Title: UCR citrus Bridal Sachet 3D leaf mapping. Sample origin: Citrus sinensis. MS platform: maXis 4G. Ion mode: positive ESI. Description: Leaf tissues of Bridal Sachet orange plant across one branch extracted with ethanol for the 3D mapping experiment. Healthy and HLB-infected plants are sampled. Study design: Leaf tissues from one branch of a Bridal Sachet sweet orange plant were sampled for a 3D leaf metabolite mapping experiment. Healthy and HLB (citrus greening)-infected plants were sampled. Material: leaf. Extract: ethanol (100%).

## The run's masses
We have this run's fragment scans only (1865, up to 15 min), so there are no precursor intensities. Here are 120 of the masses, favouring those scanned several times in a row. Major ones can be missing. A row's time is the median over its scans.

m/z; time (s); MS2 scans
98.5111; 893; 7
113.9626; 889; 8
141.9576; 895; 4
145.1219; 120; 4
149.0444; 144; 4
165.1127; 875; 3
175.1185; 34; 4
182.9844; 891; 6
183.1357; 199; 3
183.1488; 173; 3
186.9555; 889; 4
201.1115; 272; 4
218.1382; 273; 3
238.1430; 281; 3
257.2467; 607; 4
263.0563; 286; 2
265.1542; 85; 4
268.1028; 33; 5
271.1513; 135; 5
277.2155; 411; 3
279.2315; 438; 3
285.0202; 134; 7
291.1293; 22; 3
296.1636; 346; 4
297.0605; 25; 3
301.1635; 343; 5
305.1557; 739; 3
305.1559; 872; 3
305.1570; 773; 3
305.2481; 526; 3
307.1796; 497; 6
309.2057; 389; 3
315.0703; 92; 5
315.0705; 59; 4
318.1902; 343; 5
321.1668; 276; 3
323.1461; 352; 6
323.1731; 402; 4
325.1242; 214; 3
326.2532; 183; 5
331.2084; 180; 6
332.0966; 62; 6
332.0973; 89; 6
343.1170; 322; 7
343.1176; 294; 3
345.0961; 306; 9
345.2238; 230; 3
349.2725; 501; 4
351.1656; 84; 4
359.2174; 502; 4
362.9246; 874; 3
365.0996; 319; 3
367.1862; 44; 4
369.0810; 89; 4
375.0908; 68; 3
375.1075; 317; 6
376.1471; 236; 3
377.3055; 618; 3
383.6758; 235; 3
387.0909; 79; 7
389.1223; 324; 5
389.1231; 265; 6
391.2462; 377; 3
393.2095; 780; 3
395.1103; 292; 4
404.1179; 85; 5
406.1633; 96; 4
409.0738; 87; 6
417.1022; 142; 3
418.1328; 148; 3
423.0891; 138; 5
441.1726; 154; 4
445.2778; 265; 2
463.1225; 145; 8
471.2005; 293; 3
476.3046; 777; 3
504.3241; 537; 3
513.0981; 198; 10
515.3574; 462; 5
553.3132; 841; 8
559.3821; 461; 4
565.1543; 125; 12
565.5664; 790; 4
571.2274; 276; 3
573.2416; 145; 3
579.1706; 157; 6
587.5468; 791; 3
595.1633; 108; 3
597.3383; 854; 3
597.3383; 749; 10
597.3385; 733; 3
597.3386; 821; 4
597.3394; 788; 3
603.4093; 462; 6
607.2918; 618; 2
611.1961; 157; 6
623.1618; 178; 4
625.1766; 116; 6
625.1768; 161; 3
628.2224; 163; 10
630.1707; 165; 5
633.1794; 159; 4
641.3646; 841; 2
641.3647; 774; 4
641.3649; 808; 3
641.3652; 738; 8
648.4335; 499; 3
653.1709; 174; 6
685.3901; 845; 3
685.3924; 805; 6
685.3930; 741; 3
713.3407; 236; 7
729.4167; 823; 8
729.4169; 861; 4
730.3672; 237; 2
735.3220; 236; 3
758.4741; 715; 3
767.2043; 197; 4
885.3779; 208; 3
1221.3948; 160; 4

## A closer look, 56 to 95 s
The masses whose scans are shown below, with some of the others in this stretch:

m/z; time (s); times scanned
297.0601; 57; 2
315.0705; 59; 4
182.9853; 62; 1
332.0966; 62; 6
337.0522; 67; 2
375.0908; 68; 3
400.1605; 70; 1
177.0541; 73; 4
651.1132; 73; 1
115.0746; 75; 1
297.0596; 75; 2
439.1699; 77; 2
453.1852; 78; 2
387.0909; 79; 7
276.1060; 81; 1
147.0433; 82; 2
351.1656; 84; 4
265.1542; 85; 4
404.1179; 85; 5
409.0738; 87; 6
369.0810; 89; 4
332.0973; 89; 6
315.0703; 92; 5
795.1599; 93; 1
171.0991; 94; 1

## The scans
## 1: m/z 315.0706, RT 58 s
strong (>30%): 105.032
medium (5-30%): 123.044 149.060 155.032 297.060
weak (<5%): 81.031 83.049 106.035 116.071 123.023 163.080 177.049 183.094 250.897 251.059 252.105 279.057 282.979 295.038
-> Composition C13H15O9+; not identified further. Another ion of the same compound would help confirm this. Confidence 0.98.
Fragment ions: 83.049 C5H7O+; 105.032 C7H5O+; 123.044 C7H7O2+ loss of C6H8O7; 149.060 C9H9O2+ loss of C4H6O7; 297.060 C13H13O8+ loss of H2O

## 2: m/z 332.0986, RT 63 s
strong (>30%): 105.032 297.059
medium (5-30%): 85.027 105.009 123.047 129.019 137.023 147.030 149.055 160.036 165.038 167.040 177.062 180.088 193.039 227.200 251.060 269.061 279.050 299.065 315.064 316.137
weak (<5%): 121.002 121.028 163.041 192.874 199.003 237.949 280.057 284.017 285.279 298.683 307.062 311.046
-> Ion C13H18NO9+, likely [M+NH4]+ of C13H14O9; structure open. Confidence 0.93.
Candidates for C13H14O9 [M+NH4]+, with the chance of each: 50% 2-benzoyloxy-3,4,5-trihydroxyhexanedioic acid, O=C(OC(C(=O)O)C(O)C(O)C(O)C(=O)O)c1ccccc1; 4% O=C(OC(C(O)C(=O)O)C(O)C(O)C(=O)O)c1ccccc1 (in silico); 46% none of these
Fragment ions: 85.027 C4H5O2+; 105.032 C7H5O+; 121.028 C7H5O2+; 129.019 C5H5O4+; 137.023 C7H5O3+ loss of C6H13NO6; 165.038 C5H9O6+ loss of C8H9NO3; 279.050 C13H11O7+ loss of 2 H2O + NH3; 297.059 C13H13O8+ loss of H2O + NH3

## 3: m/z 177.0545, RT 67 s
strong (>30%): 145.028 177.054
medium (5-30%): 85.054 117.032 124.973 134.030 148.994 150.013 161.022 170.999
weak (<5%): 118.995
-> Composition C10H9O3+; not identified further. Confidence 1.00.
Fragment ions: 117.032 C8H5O+ loss of C2H4O2; 145.028 C9H5O2+ loss of CH4O; 161.022 C9H5O3+ loss of CH4; 177.054 C10H9O3+ precursor

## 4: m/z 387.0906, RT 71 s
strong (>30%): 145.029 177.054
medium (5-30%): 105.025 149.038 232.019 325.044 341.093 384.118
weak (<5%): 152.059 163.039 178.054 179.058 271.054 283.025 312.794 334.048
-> Ion C16H19O11+, likely [M+H]+ of C16H18O11; structure open. Confidence 0.94.
Candidates for C16H18O11 [M+H]+, with the chance of each: 26% O-Feruloylgalactaric acid, COc1cc(C=CC(=O)OC(C(=O)O)C(O)C(O)C(O)C(=O)O)ccc1O; 74% none of these
Fragment ions: 145.029 C9H5O2+; 163.039 C9H7O3+; 177.054 C10H9O3+

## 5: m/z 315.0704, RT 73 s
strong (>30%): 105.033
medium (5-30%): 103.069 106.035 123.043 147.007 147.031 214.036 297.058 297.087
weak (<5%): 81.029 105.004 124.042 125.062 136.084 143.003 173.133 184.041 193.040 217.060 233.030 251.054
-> Comes out with scan 2, and together they fit one molecule, C13H14O9, as [M+NH4]+ there and [M+H]+ here. That would make the ion C13H15O9+.
Fragment ions: 105.033 C7H5O+; 123.043 C7H7O2+ loss of C6H8O7; 233.030 C8H9O8+ loss of C5H6O; 297.058 C13H13O8+ loss of H2O

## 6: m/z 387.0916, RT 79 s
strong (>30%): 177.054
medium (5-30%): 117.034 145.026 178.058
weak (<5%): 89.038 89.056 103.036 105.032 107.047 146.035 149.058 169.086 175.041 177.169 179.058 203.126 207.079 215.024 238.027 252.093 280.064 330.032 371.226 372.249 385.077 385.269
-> Ion C16H19O11+, likely [M+H]+ of C16H18O11; structure open. Confidence 0.97.
Fragment ions: 117.034 C8H5O+; 177.054 C10H9O3+

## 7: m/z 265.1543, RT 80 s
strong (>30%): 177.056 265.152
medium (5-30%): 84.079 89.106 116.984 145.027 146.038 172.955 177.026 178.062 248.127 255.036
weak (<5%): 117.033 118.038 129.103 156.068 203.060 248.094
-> Composition C14H21N2O3+; not identified further. Confidence 1.00.
Fragment ions: 84.079 C5H10N+ loss of C9H11NO3; 89.106 C4H13N2+ loss of C10H8O3; 117.033 C8H5O+ loss of C6H16N2O2; 145.027 C9H5O2+; 177.056 C10H9O3+ loss of C4H12N2; 248.127 C14H18NO3+ loss of NH3; 265.152 C14H21N2O3+ precursor

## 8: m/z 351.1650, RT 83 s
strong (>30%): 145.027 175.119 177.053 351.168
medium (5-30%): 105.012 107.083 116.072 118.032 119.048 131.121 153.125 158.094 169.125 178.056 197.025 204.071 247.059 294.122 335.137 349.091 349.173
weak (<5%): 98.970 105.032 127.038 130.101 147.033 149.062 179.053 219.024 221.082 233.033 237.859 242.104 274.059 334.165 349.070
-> Ion C16H23N4O5+, likely [M+H]+ of C16H22N4O5; structure open. Confidence 0.92.
Candidates for C16H22N4O5 [M+H]+, with the chance of each: 20% COc1cc(C=CC(=O)NC(CCCNC(=N)N)C(=O)O)ccc1O (in silico); 6% COc1ccc(C=CC(=O)NC(CCCN=C(N)N)C(=O)O)cc1O; 74% none of these
Fragment ions: 105.032 C7H5O+; 119.048 C8H7O+; 145.027 C9H5O2+; 175.119 C6H15N4O2+ loss of C10H8O3; 177.053 C10H9O3+ loss of C6H14N4O2; 247.059 C13H11O5+ loss of C3H12N4; 335.137 C15H19N4O5+ loss of CH4; 351.168 C16H23N4O5+ precursor

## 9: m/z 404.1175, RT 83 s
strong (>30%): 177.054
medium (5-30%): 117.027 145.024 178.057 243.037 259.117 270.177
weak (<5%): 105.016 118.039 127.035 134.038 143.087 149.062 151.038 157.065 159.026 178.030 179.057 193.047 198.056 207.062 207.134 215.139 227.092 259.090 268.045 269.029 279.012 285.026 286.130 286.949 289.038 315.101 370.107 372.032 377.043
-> Composition C16H22NO11+; not identified further. Another ion of the same compound would help confirm this. Confidence 0.97.
Fragment ions: 177.054 C10H9O3+; 227.092 C11H15O5+ loss of C5H7NO6; 259.117 C12H19O6+ loss of C4H3NO5

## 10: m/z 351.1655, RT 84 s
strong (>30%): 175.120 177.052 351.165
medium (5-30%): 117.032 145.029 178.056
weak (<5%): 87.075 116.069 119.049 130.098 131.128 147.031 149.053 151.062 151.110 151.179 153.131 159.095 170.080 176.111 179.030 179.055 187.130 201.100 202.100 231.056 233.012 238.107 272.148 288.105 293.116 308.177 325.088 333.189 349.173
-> Ion C16H23N4O5+, likely [M+H]+ of C16H22N4O5; structure open. Confidence 0.95.
Candidates for C16H22N4O5 [M+H]+, with the chance of each: 20% COc1cc(C=CC(=O)NC(CCCNC(=N)N)C(=O)O)ccc1O (in silico); 6% COc1ccc(C=CC(=O)NC(CCCN=C(N)N)C(=O)O)cc1O; 74% none of these
Fragment ions: 117.032 C8H5O+; 130.098 C5H12N3O+; 145.029 C9H5O2+; 151.062 C6H7N4O+; 351.165 C16H23N4O5+ precursor

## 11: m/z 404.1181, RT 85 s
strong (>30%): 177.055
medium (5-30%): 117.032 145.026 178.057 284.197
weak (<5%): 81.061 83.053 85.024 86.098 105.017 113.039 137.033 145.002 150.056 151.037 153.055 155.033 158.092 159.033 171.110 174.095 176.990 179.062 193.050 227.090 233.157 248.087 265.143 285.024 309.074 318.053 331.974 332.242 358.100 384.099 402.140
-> Composition C16H22NO11+; not identified further. Another ion of the same compound would help confirm this. Confidence 0.95.
Fragment ions: 117.032 C8H5O+; 177.055 C10H9O3+

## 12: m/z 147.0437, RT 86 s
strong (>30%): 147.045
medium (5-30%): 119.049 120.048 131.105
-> Composition C9H7O2+; not identified further. Confidence 0.93.
Fragment ions: 119.049 C8H7O+ loss of CO; 147.045 C9H7O2+ precursor

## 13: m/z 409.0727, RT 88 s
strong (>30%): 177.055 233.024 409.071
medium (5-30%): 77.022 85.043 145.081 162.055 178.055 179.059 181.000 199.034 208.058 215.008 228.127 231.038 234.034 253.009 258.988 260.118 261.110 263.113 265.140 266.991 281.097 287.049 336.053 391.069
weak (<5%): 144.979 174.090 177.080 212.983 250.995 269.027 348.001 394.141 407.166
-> [M+Na]+ of C16H18O11, probably O-Feruloylgalactaric acid, COc1cc(C=CC(=O)OC(C(=O)O)C(O)C(O)C(O)C(=O)O)ccc1O. Confidence 0.80. Likely class: Organooxygen compounds. A better scan would help confirm this.
Candidates for C16H18O11 [M+Na]+, with the chance of each: 80% O-Feruloylgalactaric acid, COc1cc(C=CC(=O)OC(C(=O)O)C(O)C(O)C(O)C(=O)O)ccc1O; 20% none of these
Fragment ions: 77.022 C2H5O3+; 177.055 C10H9O3+ feruloyl acylium; 199.034 C10H8NaO3+; 409.071 C16H18NaO11+ precursor

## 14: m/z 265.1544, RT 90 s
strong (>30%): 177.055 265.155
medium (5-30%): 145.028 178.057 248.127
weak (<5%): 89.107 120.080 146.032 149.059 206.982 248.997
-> Best structure, with high confidence: Feruloylputrescine, COc1cc(C=CC(=O)NCCCCN)ccc1O (C14H20N2O3, [M+H]+). Confidence 0.99. Likely class: Cinnamic acids and derivatives.
Candidates for C14H20N2O3 [M+H]+, with the chance of each: 99% Feruloylputrescine, COc1cc(C=CC(=O)NCCCCN)ccc1O; 1% none of these
Fragment ions: 89.107 C4H13N2+ loss of C10H8O3; 145.028 C9H5O2+; 177.055 C10H9O3+ feruloyl acylium; 248.127 C14H18NO3+ loss of NH3; 265.155 C14H21N2O3+ precursor

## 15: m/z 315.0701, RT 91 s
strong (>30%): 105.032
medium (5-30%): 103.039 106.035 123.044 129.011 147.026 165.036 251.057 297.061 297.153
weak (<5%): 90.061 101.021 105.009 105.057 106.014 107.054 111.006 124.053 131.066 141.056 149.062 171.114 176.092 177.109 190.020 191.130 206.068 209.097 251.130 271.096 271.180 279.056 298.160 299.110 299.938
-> Composition C13H15O9+; not identified further. Another ion of the same compound would help confirm this. Confidence 0.93.
Fragment ions: 103.039 C4H7O3+; 105.032 C7H5O+; 123.044 C7H7O2+ loss of C6H8O7; 297.061 C13H13O8+ loss of H2O

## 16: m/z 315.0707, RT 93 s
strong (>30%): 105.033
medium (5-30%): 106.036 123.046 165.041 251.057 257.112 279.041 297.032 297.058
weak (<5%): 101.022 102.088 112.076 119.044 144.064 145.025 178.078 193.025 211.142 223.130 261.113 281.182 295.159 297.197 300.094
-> Composition C13H15O9+; not identified further. Another ion of the same compound would help confirm this. Confidence 0.96.
Fragment ions: 105.033 C7H5O+; 297.058 C13H13O8+ loss of H2O

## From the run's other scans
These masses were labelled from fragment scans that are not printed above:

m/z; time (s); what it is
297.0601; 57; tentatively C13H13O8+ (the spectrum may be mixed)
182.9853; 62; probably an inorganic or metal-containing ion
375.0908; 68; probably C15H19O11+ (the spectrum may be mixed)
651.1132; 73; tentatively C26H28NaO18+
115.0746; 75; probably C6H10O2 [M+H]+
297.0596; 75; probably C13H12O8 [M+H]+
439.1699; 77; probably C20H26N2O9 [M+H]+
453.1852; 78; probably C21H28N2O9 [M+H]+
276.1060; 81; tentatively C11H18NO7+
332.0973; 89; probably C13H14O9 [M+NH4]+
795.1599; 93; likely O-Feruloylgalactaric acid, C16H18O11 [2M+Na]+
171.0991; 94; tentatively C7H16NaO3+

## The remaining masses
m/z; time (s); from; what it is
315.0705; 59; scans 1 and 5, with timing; probably [M+H]+ of the molecule that gives 332.0966 (C13H14O9)
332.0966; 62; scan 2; probably C13H14O9 [M+NH4]+
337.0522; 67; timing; probably [M+Na]+ of the molecule that gives 332.0966 (C13H14O9)
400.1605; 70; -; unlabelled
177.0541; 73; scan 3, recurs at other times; C10H9O3+ (perhaps background, or a peak's tail)
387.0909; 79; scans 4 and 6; probably C16H18O11 [M+H]+
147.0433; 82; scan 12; C9H7O2+
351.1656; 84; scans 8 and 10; probably C16H22N4O5 [M+H]+
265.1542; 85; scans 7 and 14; Feruloylputrescine, C14H20N2O3 [M+H]+
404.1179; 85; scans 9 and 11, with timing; probably [M+NH4]+ of the molecule that gives 409.0738 (likely O-Feruloylgalactaric acid)
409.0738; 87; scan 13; likely O-Feruloylgalactaric acid, C16H18O11 [M+Na]+
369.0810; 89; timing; probably [M+H-H2O]+ of the molecule that gives 795.1599 (likely O-Feruloylgalactaric acid)
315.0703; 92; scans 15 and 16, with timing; probably [M+H]+ of the molecule that gives 332.0973 (C13H14O9)

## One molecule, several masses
- At 62 s, 3 masses probably come from one molecule, C13H14O9: 332.0966 [M+NH4]+, 315.0705 [M+H]+ and 337.0522 [M+Na]+.
- At 87 s, 2 masses probably come from one molecule, likely O-Feruloylgalactaric acid (C16H18O11): 409.0738 [M+Na]+ and 404.1179 [M+NH4]+.
- At 89 s, 2 masses probably come from one molecule, C13H14O9: 332.0973 [M+NH4]+ and 315.0703 [M+H]+.
- At 93 s, 2 masses probably come from one molecule, likely O-Feruloylgalactaric acid (C16H18O11): 795.1599 [2M+Na]+ and 369.0810 [M+H-H2O]+.